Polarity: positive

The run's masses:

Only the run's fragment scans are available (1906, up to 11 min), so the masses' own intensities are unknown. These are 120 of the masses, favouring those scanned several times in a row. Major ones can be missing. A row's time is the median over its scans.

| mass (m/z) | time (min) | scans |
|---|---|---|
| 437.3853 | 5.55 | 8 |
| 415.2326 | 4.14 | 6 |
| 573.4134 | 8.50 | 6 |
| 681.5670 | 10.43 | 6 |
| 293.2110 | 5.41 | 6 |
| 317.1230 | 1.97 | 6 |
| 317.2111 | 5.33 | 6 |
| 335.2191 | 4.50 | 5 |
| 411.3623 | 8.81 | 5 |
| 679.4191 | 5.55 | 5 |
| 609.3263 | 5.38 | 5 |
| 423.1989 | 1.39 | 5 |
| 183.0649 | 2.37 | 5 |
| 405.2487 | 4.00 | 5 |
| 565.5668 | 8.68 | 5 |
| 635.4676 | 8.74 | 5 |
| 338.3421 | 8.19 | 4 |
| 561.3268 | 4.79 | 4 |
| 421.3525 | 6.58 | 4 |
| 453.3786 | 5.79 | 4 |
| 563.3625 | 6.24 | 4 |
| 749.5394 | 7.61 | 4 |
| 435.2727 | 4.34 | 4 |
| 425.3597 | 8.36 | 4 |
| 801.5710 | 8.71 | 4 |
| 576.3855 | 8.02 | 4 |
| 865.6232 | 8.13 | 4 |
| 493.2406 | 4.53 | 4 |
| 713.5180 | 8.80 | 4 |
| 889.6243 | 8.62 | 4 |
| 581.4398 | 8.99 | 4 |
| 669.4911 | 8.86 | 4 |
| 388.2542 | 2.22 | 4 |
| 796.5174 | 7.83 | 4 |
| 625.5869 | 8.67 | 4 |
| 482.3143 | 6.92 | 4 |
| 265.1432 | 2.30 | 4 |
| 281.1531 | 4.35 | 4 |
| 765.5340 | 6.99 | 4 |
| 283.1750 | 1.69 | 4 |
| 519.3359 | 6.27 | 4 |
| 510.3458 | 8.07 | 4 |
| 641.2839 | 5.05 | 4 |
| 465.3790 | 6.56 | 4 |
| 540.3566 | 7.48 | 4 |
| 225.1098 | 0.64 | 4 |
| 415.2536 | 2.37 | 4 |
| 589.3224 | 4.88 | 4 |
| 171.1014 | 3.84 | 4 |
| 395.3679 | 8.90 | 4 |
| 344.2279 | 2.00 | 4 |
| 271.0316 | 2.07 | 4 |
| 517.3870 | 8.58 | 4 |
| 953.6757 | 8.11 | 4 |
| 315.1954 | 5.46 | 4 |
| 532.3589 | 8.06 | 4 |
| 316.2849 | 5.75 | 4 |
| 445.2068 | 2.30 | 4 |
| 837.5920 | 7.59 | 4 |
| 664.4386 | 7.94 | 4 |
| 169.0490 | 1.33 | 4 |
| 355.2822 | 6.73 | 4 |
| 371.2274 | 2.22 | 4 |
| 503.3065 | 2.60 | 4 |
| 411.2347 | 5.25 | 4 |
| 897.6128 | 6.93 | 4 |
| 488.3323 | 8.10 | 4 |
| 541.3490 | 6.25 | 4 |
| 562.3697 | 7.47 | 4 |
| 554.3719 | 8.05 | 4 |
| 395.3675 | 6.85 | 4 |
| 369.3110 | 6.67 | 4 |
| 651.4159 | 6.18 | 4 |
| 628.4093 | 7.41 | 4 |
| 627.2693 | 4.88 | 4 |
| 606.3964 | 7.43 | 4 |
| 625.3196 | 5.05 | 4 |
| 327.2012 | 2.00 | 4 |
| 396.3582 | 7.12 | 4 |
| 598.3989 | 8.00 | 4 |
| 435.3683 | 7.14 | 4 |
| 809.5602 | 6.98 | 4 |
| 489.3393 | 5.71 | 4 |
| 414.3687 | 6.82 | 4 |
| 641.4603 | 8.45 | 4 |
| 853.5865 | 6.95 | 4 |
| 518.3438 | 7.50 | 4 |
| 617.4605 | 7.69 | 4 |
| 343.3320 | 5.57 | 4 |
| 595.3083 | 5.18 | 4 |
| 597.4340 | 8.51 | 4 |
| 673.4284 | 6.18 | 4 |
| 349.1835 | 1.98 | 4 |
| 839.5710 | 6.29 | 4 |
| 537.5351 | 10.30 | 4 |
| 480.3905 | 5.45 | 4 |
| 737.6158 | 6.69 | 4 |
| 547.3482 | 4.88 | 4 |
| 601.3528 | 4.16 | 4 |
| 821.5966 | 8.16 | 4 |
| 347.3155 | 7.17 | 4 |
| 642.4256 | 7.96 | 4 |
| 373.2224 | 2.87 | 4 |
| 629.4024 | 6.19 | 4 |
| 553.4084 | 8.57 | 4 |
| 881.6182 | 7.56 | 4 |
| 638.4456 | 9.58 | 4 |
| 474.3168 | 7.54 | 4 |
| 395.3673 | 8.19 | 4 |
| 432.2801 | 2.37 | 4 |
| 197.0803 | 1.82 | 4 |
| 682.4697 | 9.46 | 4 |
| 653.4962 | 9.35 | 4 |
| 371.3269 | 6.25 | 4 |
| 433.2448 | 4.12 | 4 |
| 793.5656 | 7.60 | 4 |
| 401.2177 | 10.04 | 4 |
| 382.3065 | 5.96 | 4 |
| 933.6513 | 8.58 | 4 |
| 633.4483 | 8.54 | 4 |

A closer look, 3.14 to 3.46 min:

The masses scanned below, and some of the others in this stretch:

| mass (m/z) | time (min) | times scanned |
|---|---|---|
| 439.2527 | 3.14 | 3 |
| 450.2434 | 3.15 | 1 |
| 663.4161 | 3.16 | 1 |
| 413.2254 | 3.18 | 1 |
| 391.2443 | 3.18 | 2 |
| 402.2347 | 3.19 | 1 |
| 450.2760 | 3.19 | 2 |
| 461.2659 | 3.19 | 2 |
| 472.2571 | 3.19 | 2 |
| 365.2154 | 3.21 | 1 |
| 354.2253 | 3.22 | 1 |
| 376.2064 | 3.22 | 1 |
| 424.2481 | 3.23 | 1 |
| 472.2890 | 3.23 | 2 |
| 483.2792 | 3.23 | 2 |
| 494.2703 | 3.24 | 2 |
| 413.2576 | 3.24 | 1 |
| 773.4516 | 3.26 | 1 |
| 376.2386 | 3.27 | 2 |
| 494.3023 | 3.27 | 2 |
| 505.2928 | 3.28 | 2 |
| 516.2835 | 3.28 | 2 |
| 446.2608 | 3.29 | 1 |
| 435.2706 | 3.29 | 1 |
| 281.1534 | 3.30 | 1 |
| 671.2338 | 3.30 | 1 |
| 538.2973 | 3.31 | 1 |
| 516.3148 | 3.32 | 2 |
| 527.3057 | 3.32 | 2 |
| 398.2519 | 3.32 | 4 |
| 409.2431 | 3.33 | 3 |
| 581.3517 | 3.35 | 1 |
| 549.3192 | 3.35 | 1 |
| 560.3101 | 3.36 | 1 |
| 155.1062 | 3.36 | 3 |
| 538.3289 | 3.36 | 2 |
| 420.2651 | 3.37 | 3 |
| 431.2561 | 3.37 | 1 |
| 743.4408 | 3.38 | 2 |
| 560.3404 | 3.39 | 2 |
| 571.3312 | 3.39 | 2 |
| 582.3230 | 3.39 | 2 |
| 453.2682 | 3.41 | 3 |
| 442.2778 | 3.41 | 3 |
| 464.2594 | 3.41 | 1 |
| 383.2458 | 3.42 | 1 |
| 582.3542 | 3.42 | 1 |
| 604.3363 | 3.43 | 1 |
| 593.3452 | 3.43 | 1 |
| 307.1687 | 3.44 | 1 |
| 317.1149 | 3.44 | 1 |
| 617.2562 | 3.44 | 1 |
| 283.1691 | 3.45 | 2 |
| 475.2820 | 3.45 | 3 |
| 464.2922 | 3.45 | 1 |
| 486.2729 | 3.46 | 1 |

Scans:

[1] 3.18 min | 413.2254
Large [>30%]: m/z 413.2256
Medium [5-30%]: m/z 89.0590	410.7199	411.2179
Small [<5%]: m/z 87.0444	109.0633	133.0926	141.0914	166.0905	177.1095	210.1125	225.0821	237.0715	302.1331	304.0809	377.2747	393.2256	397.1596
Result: By mass alone: 141.0914 C8H13O2+, 89.0590 C4H9O2+, 87.0444 C4H7O2+. Formula: undetermined. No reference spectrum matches.

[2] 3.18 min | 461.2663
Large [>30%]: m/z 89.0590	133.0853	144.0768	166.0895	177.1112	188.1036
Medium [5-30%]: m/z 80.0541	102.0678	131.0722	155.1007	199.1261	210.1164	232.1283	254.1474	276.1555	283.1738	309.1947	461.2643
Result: By mass alone: 89.0590 C4H9O2+. Formula: undetermined. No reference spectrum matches.

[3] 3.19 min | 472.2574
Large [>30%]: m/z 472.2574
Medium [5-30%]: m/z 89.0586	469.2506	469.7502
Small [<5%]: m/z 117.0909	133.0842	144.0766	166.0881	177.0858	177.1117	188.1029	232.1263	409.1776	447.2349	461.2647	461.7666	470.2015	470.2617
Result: By mass alone: 144.0766 C5H10N3O2+, 117.0909 C6H13O2+. Formula: undetermined. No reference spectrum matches.

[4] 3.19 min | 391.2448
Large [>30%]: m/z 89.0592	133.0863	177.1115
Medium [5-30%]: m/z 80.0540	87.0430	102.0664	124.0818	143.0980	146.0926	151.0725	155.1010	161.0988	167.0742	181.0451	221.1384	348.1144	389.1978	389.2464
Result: Tentative composition C21H36NaO5+. Estimated probability 0.57.
Annotated peaks:
  87.0430 C4H7O2+
  151.0725 C7H12NaO2+

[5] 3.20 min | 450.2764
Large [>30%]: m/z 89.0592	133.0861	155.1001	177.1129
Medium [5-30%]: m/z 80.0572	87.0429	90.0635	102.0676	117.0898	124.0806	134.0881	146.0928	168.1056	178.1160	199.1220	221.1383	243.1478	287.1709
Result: By mass alone: 133.0861 C6H13O3+, 89.0592 C4H9O2+. Formula: undetermined. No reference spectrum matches.

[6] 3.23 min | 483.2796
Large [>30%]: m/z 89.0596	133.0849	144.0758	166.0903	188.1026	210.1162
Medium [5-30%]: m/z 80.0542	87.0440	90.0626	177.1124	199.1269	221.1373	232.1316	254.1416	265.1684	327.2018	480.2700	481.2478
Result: Tentative composition C22H43O11+. Another ion of the same compound would help confirm this.

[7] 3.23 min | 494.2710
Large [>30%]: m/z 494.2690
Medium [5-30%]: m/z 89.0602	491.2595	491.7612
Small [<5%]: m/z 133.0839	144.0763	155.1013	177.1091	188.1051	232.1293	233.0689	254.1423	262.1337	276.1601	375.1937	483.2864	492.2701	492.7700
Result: Tentative composition C24H41NNaO8+. Another ion of the same compound would help confirm this.

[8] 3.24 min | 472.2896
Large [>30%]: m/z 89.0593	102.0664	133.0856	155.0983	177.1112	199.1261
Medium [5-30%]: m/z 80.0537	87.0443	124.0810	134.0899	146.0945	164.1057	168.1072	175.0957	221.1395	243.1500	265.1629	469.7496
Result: Tentative composition C24H42NO8+. A better scan would help confirm this. Estimated probability 0.78.
Annotated peaks:
  87.0443 C4H7O2+
  89.0593 C4H9O2+
  133.0856 C6H13O3+
  164.1057 C10H14NO+
  175.0957 C8H15O4+
  265.1629 C12H25O6+

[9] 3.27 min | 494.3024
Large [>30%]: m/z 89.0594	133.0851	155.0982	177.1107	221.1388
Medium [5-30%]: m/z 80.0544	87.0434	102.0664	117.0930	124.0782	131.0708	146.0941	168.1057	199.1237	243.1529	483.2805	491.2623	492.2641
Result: By mass alone: 89.0594 C4H9O2+, 87.0434 C4H7O2+. Formula: undetermined. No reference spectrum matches.

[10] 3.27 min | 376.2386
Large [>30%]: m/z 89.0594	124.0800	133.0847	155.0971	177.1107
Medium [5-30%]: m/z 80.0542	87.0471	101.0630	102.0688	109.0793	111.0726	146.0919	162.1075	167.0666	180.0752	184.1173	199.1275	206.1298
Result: By mass alone: 146.0919 C5H12N3O2+, 89.0594 C4H9O2+. Formula: undetermined. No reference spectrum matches.

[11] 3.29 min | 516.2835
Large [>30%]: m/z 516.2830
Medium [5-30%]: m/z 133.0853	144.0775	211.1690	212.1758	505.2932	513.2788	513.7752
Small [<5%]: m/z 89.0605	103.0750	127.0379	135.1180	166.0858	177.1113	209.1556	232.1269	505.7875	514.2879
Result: Tentative composition C22H46NO10S+. A better scan would help confirm this. Estimated probability 0.73.
Annotated peaks:
  89.0605 C4H9O2+
  103.0750 C5H11O2+
  127.0379 C6H7O3+
  133.0853 C6H13O3+
  166.0858 C9H12NO2+
  211.1690 C13H23O2+
  232.1269 C15H20S+•
  516.2830 C22H46NO10S+ (precursor)
Candidates for C22H42O10S [M+NH4]+, with the chance of each:
  CCCCCCCCCCCCOCCOCCOCCOC(=O)CC(C(=O)O)S(=O)(=O)O (24%)
  something else (76%)

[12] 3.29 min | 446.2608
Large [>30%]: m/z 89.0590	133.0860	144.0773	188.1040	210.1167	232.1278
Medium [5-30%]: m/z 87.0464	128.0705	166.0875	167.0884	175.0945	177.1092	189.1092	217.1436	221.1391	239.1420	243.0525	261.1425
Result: By mass alone: 133.0860 C6H13O3+, 128.0705 C6H10NO2+, 89.0590 C4H9O2+. Formula: undetermined. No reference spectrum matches.

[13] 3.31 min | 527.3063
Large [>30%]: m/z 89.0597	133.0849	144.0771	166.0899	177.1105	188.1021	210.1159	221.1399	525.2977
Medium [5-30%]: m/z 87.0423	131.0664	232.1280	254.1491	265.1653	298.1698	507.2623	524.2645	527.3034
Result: Tentative composition C24H47O12+. A better scan would help confirm this.

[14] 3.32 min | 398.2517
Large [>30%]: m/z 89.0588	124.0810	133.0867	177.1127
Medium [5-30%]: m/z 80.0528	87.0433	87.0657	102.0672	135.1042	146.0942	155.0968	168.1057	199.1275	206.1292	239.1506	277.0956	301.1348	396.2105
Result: Tentative composition C21H36NO6+. A better scan would help confirm this. Estimated probability 0.76.
Annotated peaks:
  87.0433 C4H7O2+

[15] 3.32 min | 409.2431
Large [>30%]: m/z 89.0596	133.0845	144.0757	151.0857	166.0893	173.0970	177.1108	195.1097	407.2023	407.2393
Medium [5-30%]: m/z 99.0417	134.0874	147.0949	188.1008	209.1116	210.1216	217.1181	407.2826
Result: Tentative composition C19H37O9+. A better scan would help confirm this. Some main peaks are unassigned, so the spectrum may be mixed.

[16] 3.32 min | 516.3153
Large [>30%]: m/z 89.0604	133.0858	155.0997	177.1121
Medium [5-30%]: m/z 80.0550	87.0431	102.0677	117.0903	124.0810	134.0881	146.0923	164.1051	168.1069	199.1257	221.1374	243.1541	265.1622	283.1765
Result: Tentative composition C26H46NO9+. A better scan would help confirm this. Estimated probability 0.78.
Annotated peaks:
  87.0431 C4H7O2+
  89.0604 C4H9O2+
  117.0903 C6H13O2+
  133.0858 C6H13O3+
  221.1374 C10H21O5+

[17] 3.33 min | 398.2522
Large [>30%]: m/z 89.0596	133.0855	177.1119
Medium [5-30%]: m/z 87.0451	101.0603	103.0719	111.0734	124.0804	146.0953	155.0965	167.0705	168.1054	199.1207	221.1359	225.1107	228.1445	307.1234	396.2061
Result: Tentative composition C21H36NO6+. A better scan would help confirm this. Estimated probability 0.77.
Annotated peaks:
  101.0603 C5H9O2+
  146.0953 C10H12N+
  167.0705 C9H11O3+
  225.1107 C12H17O4+

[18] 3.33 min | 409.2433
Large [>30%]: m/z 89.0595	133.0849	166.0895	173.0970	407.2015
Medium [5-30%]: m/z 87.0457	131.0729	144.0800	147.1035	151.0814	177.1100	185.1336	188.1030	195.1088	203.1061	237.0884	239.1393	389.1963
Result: Ion C19H37O9+, likely [M+H]+ of C19H36O9; structure open.

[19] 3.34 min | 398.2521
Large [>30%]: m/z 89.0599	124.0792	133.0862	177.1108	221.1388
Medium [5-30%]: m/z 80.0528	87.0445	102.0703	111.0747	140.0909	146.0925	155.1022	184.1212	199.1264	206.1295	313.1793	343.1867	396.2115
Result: Tentative composition C21H36NO6+. A better scan would help confirm this.

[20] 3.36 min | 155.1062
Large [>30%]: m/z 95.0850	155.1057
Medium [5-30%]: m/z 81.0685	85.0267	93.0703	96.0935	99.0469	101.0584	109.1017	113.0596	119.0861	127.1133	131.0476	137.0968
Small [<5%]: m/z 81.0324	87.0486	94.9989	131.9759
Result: Ion C9H15O2+, likely [M+H]+ of C9H14O2; structure open. A better scan would help confirm this. Estimated probability 0.89.
Annotated peaks:
  81.0324 C5H5O+ (loss of C4H10O)
  93.0703 C7H9+ (loss of C2H6O2)
  95.0850 C7H11+ (loss of C2H4O2)
  109.1017 C8H13+ (loss of CH2O2)
  113.0596 C6H9O2+ (loss of C3H6)
  119.0861 C9H11+ (loss of 2 H2O)
  137.0968 C9H13O+ (loss of H2O)
  155.1057 C9H15O2+ (precursor)
Candidates for C9H14O2 [M+H]+, with the chance of each:
  5-pent-1-enyloxolan-2-one, CCCC=CC1CCC(=O)O1 (14%)
  5-(3-methylbut-1-enyl)oxolan-2-one, CC(C)C=CC1CCC(=O)O1 (3%)
  something else (83%)

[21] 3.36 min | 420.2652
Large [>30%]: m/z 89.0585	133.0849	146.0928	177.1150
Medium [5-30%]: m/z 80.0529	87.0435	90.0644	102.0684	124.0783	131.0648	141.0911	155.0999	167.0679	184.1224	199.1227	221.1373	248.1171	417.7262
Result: By mass alone: 141.0911 C8H13O2+, 87.0435 C4H7O2+. Formula: undetermined. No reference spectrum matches.

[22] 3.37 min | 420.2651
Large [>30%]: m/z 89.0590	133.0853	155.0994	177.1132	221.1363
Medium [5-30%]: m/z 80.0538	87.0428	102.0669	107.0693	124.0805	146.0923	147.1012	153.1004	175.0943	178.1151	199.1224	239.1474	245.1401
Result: By mass alone: 147.1012 C7H15O3+, 146.0923 C5H12N3O2+, 89.0590 C4H9O2+. Formula: undetermined. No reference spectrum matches.

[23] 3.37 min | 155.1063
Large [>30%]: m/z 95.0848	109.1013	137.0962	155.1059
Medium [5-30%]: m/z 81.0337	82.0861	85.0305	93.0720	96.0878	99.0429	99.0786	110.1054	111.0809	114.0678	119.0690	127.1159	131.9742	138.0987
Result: Ion C9H15O2+, likely [M+H]+ of C9H14O2; structure open. A better scan would help confirm this. Estimated probability 0.92.
Annotated peaks:
  81.0337 C5H5O+ (loss of C4H10O)
  95.0848 C7H11+ (loss of C2H4O2)
  109.1013 C8H13+ (loss of CH2O2)
  111.0809 C7H11O+ (loss of C2H4O)
  137.0962 C9H13O+ (loss of H2O)
  155.1059 C9H15O2+ (precursor)
Candidates for C9H14O2 [M+H]+, with the chance of each:
  Octahydrocoumarin, trans-(-)-, O=C1CCC2CCCCC2O1 (30%)
  5-pent-1-enyloxolan-2-one, CCCC=CC1CCC(=O)O1 (16%)
  5-(3-methylbut-1-enyl)oxolan-2-one, CC(C)C=CC1CCC(=O)O1 (4%)
  5-(2,2-dimethylcyclopropyl)oxolan-2-one, CC1(C)CC1C1CCC(=O)O1 (3%)
  something else (47%)

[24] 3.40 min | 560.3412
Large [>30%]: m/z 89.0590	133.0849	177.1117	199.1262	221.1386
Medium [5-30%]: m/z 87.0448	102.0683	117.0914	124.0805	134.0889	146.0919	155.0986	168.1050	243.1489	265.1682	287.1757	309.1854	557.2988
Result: Tentative composition C28H50NO10+. A better scan would help confirm this. Estimated probability 0.85.
Annotated peaks:
  87.0448 C4H7O2+
  89.0590 C4H9O2+
  117.0914 C6H13O2+
  133.0849 C6H13O3+
  221.1386 C10H21O5+

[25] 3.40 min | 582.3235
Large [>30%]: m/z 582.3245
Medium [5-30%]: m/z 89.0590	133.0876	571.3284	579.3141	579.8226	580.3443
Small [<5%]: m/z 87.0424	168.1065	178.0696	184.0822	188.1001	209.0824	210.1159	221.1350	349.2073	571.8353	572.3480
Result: Tentative composition C28H49NNaO10+. Another ion of the same compound would help confirm this.

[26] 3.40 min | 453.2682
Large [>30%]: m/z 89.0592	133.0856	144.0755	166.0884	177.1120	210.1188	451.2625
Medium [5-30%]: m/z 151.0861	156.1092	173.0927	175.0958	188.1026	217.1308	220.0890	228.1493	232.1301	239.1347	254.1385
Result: Tentative composition C21H41O10+. A better scan would help confirm this.

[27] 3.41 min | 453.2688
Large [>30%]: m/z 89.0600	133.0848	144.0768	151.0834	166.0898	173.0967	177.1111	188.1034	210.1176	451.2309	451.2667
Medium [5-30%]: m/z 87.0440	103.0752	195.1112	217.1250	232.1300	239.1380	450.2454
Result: By mass alone: 103.0752 C5H11O2+, 89.0600 C4H9O2+, 87.0440 C4H7O2+. Formula: undetermined. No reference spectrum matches.

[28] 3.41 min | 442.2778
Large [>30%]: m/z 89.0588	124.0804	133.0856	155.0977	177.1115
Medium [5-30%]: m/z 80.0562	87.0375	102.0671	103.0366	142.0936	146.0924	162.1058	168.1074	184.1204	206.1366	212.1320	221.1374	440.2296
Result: Tentative composition C23H40NO7+. A better scan would help confirm this. Estimated probability 0.83.
Annotated peaks:
  89.0588 C4H9O2+
  133.0856 C6H13O3+
  221.1374 C10H21O5+

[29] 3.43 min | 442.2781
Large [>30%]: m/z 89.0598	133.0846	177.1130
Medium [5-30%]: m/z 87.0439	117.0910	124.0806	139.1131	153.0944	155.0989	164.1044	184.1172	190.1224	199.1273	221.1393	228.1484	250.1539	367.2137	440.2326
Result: Tentative composition C23H40NO7+. A better scan would help confirm this.

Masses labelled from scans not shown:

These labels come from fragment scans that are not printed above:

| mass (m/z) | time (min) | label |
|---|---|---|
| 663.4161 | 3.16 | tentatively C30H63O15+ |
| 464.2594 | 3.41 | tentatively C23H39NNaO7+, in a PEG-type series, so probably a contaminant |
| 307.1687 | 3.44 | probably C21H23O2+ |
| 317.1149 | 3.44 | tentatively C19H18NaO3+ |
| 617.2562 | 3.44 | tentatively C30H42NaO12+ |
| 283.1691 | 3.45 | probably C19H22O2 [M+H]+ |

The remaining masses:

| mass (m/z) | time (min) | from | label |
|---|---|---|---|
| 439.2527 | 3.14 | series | likely a PEG-type polymer or detergent, one of a series 44.026 Da apart in neutral mass |
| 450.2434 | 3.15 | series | likely a PEG-type polymer or detergent, one of a series 44.026 Da apart in neutral mass |
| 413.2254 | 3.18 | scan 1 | no label |
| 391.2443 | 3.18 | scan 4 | tentatively C21H36NaO5+, in a PEG-type series, so probably a contaminant |
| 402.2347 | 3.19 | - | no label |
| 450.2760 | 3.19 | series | likely a PEG-type polymer or detergent, one of a series 44.026 Da apart in neutral mass |
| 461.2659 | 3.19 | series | likely a PEG-type polymer or detergent, one of a series 44.026 Da apart in neutral mass |
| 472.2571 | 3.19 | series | likely a PEG-type polymer or detergent, one of a series 44.026 Da apart in neutral mass |
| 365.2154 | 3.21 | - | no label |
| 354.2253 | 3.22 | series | likely a PEG-type polymer or detergent, one of a series 44.026 Da apart in neutral mass |
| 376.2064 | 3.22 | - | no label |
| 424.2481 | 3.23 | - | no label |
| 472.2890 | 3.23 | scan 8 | tentatively C24H42NO8+, in a PEG-type series, so probably a contaminant |
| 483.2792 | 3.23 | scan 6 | tentatively C22H43O11+, in a PEG-type series, so probably a contaminant |
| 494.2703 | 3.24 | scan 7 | tentatively C24H41NNaO8+, in a PEG-type series, so probably a contaminant |
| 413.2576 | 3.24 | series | likely a PEG-type polymer or detergent, one of a series 44.026 Da apart in neutral mass |
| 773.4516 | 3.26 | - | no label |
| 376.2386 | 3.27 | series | likely a PEG-type polymer or detergent, one of a series 44.026 Da apart in neutral mass |
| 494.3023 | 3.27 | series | likely a PEG-type polymer or detergent, one of a series 44.026 Da apart in neutral mass |
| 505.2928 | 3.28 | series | likely a PEG-type polymer or detergent, one of a series 44.026 Da apart in neutral mass |
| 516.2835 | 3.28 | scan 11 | tentatively C22H46NO10S+, in a PEG-type series, so probably a contaminant |
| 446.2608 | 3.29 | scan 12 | no label |
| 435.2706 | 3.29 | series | likely a PEG-type polymer or detergent, one of a series 44.026 Da apart in neutral mass |
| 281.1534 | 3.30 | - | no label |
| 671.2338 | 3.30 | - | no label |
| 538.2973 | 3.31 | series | likely a PEG-type polymer or detergent, one of a series 44.026 Da apart in neutral mass |
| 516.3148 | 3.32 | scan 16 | tentatively C26H46NO9+, in a PEG-type series, so probably a contaminant |
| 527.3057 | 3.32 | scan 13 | tentatively C24H47O12+, in a PEG-type series, so probably a contaminant |
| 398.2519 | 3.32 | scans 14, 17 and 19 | tentatively C21H36NO6+, in a PEG-type series, so probably a contaminant |
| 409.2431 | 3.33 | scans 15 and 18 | probably C19H36O9 [M+H]+, in a PEG-type series, so probably a contaminant |
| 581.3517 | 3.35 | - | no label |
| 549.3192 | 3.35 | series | likely a PEG-type polymer or detergent, one of a series 44.026 Da apart in neutral mass |
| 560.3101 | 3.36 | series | likely a PEG-type polymer or detergent, one of a series 44.026 Da apart in neutral mass |
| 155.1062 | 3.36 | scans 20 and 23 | probably C9H14O2 [M+H]+ |
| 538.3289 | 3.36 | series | likely a PEG-type polymer or detergent, one of a series 44.026 Da apart in neutral mass |
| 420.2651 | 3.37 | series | likely a PEG-type polymer or detergent, one of a series 44.026 Da apart in neutral mass |
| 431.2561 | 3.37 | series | likely a PEG-type polymer or detergent, one of a series 44.026 Da apart in neutral mass |
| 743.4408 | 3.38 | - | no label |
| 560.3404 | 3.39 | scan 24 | tentatively C28H50NO10+, in a PEG-type series, so probably a contaminant |
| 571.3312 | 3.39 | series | likely a PEG-type polymer or detergent, one of a series 44.026 Da apart in neutral mass |
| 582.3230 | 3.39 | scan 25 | tentatively C28H49NNaO10+, in a PEG-type series, so probably a contaminant |
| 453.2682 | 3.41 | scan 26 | tentatively C21H41O10+, in a PEG-type series, so probably a contaminant |
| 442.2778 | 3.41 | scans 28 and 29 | tentatively C23H40NO7+, in a PEG-type series, so probably a contaminant |
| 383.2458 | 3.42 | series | likely a PEG-type polymer or detergent, one of a series 44.026 Da apart in neutral mass |
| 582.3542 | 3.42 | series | likely a PEG-type polymer or detergent, one of a series 44.026 Da apart in neutral mass |
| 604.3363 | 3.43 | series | likely a PEG-type polymer or detergent, one of a series 44.026 Da apart in neutral mass |
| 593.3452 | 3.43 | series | likely a PEG-type polymer or detergent, one of a series 44.026 Da apart in neutral mass |
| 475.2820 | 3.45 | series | likely a PEG-type polymer or detergent, one of a series 44.026 Da apart in neutral mass |
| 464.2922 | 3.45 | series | likely a PEG-type polymer or detergent, one of a series 44.026 Da apart in neutral mass |
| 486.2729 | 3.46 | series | likely a PEG-type polymer or detergent, one of a series 44.026 Da apart in neutral mass |